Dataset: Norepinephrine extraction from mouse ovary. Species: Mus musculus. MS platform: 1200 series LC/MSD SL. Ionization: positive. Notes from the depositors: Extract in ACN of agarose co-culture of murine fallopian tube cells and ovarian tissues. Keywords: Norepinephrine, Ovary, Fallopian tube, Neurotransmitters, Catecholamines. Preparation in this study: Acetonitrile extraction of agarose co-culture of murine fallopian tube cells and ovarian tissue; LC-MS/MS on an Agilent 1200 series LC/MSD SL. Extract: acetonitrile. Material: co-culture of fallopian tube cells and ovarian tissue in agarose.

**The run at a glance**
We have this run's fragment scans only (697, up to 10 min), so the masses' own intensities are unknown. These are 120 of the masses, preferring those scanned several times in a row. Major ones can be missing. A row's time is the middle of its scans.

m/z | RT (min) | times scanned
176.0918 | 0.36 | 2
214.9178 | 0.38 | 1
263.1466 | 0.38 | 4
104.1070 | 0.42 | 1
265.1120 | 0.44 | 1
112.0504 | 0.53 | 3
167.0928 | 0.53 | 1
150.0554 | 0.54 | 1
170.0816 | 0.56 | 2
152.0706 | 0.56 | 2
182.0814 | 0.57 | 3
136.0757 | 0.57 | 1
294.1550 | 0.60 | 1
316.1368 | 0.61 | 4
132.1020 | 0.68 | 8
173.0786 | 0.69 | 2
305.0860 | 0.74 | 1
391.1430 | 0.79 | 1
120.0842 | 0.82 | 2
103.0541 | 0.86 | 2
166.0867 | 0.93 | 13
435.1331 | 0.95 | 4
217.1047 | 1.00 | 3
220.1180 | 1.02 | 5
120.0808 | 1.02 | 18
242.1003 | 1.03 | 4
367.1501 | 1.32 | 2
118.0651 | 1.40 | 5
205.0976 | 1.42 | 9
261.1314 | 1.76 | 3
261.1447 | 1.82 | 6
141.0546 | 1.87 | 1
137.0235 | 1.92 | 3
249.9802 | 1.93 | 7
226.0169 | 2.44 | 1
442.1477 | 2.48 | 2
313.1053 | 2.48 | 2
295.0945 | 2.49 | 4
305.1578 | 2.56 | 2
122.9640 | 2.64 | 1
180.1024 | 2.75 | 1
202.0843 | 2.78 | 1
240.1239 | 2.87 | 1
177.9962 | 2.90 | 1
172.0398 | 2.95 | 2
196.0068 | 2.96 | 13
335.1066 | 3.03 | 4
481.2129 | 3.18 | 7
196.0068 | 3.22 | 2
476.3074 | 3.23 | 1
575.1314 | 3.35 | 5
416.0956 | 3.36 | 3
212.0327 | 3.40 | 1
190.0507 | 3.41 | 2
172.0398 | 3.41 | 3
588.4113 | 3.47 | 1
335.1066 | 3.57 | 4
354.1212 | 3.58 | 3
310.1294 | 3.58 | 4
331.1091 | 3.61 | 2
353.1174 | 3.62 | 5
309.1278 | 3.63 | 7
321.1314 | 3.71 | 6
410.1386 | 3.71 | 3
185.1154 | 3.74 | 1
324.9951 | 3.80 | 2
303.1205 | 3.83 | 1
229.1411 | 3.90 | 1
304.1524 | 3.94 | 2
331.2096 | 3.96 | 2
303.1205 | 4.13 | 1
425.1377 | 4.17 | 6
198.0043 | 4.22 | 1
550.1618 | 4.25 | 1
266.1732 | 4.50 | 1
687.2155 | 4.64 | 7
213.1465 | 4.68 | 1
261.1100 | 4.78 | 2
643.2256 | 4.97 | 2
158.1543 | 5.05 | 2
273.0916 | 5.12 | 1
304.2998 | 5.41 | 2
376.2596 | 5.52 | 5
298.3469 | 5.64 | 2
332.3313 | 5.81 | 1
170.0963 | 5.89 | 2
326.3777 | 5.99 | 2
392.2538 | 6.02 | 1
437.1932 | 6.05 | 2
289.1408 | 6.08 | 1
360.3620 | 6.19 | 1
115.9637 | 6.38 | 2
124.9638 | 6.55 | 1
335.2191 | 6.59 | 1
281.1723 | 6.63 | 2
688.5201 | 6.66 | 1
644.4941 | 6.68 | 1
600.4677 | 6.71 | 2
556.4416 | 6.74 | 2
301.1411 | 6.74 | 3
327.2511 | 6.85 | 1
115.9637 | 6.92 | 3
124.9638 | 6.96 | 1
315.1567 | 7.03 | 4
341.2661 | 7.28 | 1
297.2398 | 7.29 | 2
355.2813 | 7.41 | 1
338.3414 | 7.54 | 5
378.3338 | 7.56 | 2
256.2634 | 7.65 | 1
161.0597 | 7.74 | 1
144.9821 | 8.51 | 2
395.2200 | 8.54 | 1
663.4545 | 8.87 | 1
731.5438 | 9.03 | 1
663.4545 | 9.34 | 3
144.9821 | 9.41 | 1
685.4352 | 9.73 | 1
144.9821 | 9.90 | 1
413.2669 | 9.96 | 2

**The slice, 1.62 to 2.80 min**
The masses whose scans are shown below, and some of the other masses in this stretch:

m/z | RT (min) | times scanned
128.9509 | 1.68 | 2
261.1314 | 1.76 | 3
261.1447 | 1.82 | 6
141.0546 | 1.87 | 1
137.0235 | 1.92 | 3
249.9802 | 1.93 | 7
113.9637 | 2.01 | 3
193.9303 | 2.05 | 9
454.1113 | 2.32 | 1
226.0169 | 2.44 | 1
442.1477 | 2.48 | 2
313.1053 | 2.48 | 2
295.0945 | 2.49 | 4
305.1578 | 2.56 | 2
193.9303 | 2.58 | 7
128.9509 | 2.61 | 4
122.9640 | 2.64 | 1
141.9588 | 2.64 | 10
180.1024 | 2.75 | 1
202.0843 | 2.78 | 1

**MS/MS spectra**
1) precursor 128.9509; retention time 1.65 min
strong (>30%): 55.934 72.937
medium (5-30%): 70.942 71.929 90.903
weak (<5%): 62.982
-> Reads as inorganic or metal-containing ion. Confidence 0.80.

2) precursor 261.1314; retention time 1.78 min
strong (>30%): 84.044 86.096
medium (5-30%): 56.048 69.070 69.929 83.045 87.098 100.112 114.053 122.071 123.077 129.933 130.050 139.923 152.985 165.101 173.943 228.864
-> By mass alone: 100.112 C6H14N+, 86.096 C5H12N+, 84.044 C4H6NO+, 69.070 C5H9+, 56.048 C3H6N+.

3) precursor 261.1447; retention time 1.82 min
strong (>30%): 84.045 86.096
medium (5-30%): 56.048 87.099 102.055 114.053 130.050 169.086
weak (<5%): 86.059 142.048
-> Formula C11H20N2O5, ion [M+H]+. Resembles gamma-Glutamylleucine (CC(C)CC(NC(=O)CCC(N)C(=O)O)C(=O)O) but not peak for peak; possibly an isomer.
Peak assignments:
  130.050: C5H8NO3+
  86.096: C5H12N+
  84.045: C4H6NO+

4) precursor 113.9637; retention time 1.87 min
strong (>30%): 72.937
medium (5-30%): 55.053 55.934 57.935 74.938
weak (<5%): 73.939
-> Reads as inorganic or metal-containing ion. Confidence 0.80.

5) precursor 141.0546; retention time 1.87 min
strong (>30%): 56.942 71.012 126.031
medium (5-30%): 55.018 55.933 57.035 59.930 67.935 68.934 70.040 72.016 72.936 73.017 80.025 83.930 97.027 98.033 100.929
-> Tentatively Ethyl maltol, CCc1occc(=O)c1O (C7H8O3, [M+H]+). Confidence 0.58.
Ranked candidates for C7H8O3 [M+H]+:
  Ethyl maltol, CCc1occc(=O)c1O (0.58)
  COc1occc(=O)c1C (in silico) (0.03)
  not listed (0.39)
Peak assignments:
  126.031: C6H6O3+•
  71.012: C3H3O2+ (C4H6O lost)
  55.018: C3H3O+ (C4H6O2 lost)

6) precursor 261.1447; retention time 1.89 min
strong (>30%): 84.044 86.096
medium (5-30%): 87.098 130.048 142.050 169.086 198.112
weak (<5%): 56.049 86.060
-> Formula C11H20N2O5, ion [M+H]+. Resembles gamma-Glutamylleucine (CC(C)CC(NC(=O)CCC(N)C(=O)O)C(=O)O) but not peak for peak; possibly an isomer.
Peak assignments:
  198.112: C10H16NO3+ (CH5NO2 lost)
  142.050: C6H8NO3+
  86.096: C5H12N+
  84.044: C4H6NO+

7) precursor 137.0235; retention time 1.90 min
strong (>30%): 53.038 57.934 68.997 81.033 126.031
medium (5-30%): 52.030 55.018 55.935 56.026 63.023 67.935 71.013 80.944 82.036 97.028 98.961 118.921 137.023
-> Composition C7H5O3+; not identified further. Confidence 0.99.
Ranked candidates for C7H4O3 [M+H]+:
  furo[3,4-b]pyran-4-one, O=c1ccoc2cocc12 (0.10)
  furo[3,2-c]pyran-4-one, O=c1occc2occc12 (0.04)
  not listed (0.86)
Peak assignments:
  137.023: C7H5O3+ precursor
  81.033: C5H5O+ (C2O2 lost)
  71.013: C3H3O2+ (C4H2O lost)
  68.997: C3HO2+ (C4H4O lost)
  63.023: C5H3+ (C2H2O3 lost)
  55.018: C3H3O+ (C4H2O2 lost)
  53.038: C4H5+ (C3O3 lost)

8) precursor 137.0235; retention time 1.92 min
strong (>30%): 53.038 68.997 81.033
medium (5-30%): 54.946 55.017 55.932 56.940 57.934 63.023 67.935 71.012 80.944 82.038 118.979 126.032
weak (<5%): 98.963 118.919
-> Composition C7H5O3+; not identified further. Confidence 0.99.
Ranked candidates for C7H4O3 [M+H]+:
  furo[3,4-b]pyran-4-one, O=c1ccoc2cocc12 (0.10)
  furo[3,2-c]pyran-4-one, O=c1occc2occc12 (0.04)
  not listed (0.86)
Peak assignments:
  81.033: C5H5O+ (C2O2 lost)
  71.012: C3H3O2+ (C4H2O lost)
  68.997: C3HO2+ (C4H4O lost)
  63.023: C5H3+ (C2H2O3 lost)
  53.038: C4H5+ (C3O3 lost)

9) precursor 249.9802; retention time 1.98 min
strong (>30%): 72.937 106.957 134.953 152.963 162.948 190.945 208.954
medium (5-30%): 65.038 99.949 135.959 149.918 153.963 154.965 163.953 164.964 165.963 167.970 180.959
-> Reads as inorganic or metal-containing ion. Confidence 0.80.

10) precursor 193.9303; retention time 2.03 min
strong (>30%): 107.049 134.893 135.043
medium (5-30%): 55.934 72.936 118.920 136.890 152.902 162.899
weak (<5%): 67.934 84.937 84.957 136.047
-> Reads as inorganic or metal-containing ion. Confidence 0.80.

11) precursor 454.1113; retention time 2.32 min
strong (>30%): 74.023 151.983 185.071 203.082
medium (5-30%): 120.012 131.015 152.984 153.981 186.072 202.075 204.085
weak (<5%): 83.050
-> By mass alone: 74.023 C2H4NO2+. Ranked ion formulas (unconfirmed): C19H24N3O6S2+ 0.10.

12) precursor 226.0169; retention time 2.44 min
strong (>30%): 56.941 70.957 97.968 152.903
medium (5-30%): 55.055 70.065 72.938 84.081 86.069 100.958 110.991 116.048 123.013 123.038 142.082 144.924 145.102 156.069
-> Unassigned.

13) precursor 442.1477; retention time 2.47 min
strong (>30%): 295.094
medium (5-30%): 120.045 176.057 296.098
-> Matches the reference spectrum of folic acid. Formula C19H19N7O6, ion [M+H]+, structure Nc1nc(=O)c2nc(CNc3ccc(C(=O)NC(CCC(=O)O)C(=O)O)cc3)cnc2[nH]1.
Peak assignments:
  176.057: C7H6N5O+ from *Cc1cnc2[nH]c(N)nc(=O)c2n1
  120.045: C7H6NO+

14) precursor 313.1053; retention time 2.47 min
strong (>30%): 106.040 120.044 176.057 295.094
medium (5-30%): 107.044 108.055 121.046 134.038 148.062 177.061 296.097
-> Tentative: Pteroic acid (C14H12N6O3, [M+H]+), N(Cc1cnc2[nH]c(N)nc(=O)c2n1)c1ccc(C(=O)O)cc1, or a close isomer.
Peak assignments:
  295.094: C14H11N6O2+ (H2O lost)
  176.057: C7H6N5O+
  148.062: C6H6N5+
  120.044: C7H6NO+
  108.055: C5H6N3+
  106.040: C5H4N3+

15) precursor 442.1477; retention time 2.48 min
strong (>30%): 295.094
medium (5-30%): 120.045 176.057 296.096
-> [M+H]+ of C19H19N7O6: folic acid, Nc1nc(=O)c2nc(CNc3ccc(C(=O)NC(CCC(=O)O)C(=O)O)cc3)cnc2[nH]1. Confidence 0.98. Class: Carboxylic acids and derivatives.
Ranked candidates for C19H19N7O6 [M+H]+:
  folic acid, Nc1nc(=O)c2nc(CNc3ccc(C(=O)NC(CCC(=O)O)C(=O)O)cc3)cnc2[nH]1 (0.98)
  not listed (0.02)
Peak assignments:
  176.057: C7H6N5O+ from *Cc1cnc2[nH]c(N)nc(=O)c2n1
  120.045: C7H6NO+

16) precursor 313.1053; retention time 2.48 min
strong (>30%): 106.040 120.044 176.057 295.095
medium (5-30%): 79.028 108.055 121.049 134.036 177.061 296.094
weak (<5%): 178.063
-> Tentative: Pteroic acid (C14H12N6O3, [M+H]+), Nc1nc(=O)c2nc(CNc3ccc(C(=O)O)cc3)cnc2[nH]1, or a close isomer.
Peak assignments:
  176.057: C7H6N5O+
  134.036: C8H6O2+•
  120.044: C7H6NO+
  108.055: C5H6N3+
  106.040: C5H4N3+
  79.028: C4H3N2+

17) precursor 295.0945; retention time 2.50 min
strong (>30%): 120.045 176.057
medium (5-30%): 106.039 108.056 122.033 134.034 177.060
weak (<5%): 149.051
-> Comes out with scan 14, and together they fit one molecule, C14H12N6O3, as [M+H]+ there and [M+H-H2O]+ here. So this ion is probably C14H11N6O2+.
Peak assignments:
  176.057: C7H6N5O+
  134.034: C6H4N3O+
  120.045: C7H6NO+
  108.056: C5H6N3+
  106.039: C5H4N3+

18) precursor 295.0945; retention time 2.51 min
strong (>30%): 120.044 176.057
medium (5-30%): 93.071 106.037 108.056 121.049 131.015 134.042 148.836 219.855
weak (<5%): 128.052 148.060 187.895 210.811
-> Elutes with scan 14, and together they fit one molecule, C14H12N6O3, as [M+H]+ there and [M+H-H2O]+ here. Tentatively Pteroic acid, Nc1nc(O)c2nc(CNc3ccc(C(=O)O)cc3)cnc2n1 (C14H12N6O3, [M+H-H2O]+). This ion alone may not settle the call. Confidence 0.52.
Peak assignments:
  176.057: C7H6N5O+
  120.044: C7H6NO+
  108.056: C5H6N3+

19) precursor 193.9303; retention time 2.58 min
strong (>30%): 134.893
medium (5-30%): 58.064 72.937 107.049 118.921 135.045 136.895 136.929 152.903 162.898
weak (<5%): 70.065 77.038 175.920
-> Reads as inorganic or metal-containing ion. Confidence 0.80.

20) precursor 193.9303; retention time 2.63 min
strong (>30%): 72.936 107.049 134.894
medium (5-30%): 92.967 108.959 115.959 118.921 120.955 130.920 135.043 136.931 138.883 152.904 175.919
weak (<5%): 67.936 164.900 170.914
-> Reads as inorganic or metal-containing ion. Confidence 0.80.

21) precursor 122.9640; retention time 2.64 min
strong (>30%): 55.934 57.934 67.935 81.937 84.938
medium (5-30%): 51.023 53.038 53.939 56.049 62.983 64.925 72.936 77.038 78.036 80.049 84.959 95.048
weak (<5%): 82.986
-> Reads as inorganic or metal-containing ion. Confidence 0.80.

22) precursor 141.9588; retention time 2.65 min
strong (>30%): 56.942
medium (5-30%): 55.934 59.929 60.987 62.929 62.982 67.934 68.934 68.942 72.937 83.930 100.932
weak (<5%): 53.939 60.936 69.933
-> Reads as inorganic or metal-containing ion. Confidence 0.80.

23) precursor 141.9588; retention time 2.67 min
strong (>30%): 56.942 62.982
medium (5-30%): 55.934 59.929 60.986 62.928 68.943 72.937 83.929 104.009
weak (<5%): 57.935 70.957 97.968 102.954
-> Reads as inorganic or metal-containing ion. This scan alone may not settle the call. Confidence 0.78.

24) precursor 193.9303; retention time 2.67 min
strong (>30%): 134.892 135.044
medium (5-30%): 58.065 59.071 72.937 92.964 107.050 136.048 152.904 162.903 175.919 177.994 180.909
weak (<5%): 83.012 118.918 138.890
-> Reads as inorganic or metal-containing ion. Confidence 0.80.

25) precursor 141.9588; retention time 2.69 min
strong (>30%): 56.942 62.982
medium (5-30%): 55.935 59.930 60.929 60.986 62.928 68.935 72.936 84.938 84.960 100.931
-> Reads as inorganic or metal-containing ion. Confidence 0.80.

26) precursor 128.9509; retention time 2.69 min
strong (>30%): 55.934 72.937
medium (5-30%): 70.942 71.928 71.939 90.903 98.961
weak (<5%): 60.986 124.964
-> Reads as inorganic or metal-containing ion. Confidence 0.80.

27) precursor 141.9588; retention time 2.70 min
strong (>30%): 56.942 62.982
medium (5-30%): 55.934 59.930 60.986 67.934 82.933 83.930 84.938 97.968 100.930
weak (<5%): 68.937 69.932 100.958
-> Reads as inorganic or metal-containing ion. Confidence 0.80.

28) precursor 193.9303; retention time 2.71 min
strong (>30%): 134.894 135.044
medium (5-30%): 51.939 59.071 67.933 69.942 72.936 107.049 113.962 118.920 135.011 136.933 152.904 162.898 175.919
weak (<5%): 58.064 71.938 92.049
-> Reads as inorganic or metal-containing ion. Confidence 0.80.

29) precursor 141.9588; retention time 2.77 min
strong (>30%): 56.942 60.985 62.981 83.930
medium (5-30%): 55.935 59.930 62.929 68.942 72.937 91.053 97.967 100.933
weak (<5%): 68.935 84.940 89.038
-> Reads as inorganic or metal-containing ion. This scan alone may not settle the call. Confidence 0.78.

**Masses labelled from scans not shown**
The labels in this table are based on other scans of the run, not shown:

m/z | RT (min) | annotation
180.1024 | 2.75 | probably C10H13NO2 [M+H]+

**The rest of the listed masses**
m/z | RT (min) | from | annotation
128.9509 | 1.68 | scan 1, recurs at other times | probably an inorganic or metal-containing ion (perhaps background, or a peak's tail)
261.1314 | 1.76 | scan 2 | no label
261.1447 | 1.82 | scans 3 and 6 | tentatively gamma-Glutamylleucine or an isomer, C11H20N2O5 [M+H]+
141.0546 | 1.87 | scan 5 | tentatively Ethyl maltol, C7H8O3 [M+H]+
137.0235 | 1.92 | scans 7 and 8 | C7H5O3+
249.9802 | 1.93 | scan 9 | probably an inorganic or metal-containing ion
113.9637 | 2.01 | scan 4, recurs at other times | probably an inorganic or metal-containing ion (perhaps background, or a peak's tail)
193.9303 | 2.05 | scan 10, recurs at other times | probably an inorganic or metal-containing ion (perhaps background, or a peak's tail)
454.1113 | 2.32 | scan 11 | no label
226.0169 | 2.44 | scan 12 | no label
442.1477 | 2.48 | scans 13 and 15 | putatively folic acid, C19H19N7O6 [M+H]+
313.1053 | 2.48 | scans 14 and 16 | tentatively Pteroic acid or an isomer, C14H12N6O3 [M+H]+
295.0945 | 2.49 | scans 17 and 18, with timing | probably [M+H-H2O]+ of the molecule that gives 313.1053 (tentatively Pteroic acid or an isomer)
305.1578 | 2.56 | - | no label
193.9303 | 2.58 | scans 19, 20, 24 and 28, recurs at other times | probably an inorganic or metal-containing ion (perhaps background, or a peak's tail)
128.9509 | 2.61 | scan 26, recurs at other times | probably an inorganic or metal-containing ion (perhaps background, or a peak's tail)
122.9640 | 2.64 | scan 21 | probably an inorganic or metal-containing ion
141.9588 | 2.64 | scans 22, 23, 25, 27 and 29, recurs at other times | probably an inorganic or metal-containing ion (perhaps background, or a peak's tail)
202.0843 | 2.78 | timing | probably [M+Na]+ of the molecule that gives 180.1024 (C10H13NO2)

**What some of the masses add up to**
- At 2.48 min, 2 masses probably come from one molecule, tentatively Pteroic acid or an isomer (C14H12N6O3): 313.1053 [M+H]+ and 295.0945 [M+H-H2O]+.
- At 2.75 min, 2 masses probably come from one molecule, C10H13NO2: 180.1024 [M+H]+ and 202.0843 [M+Na]+.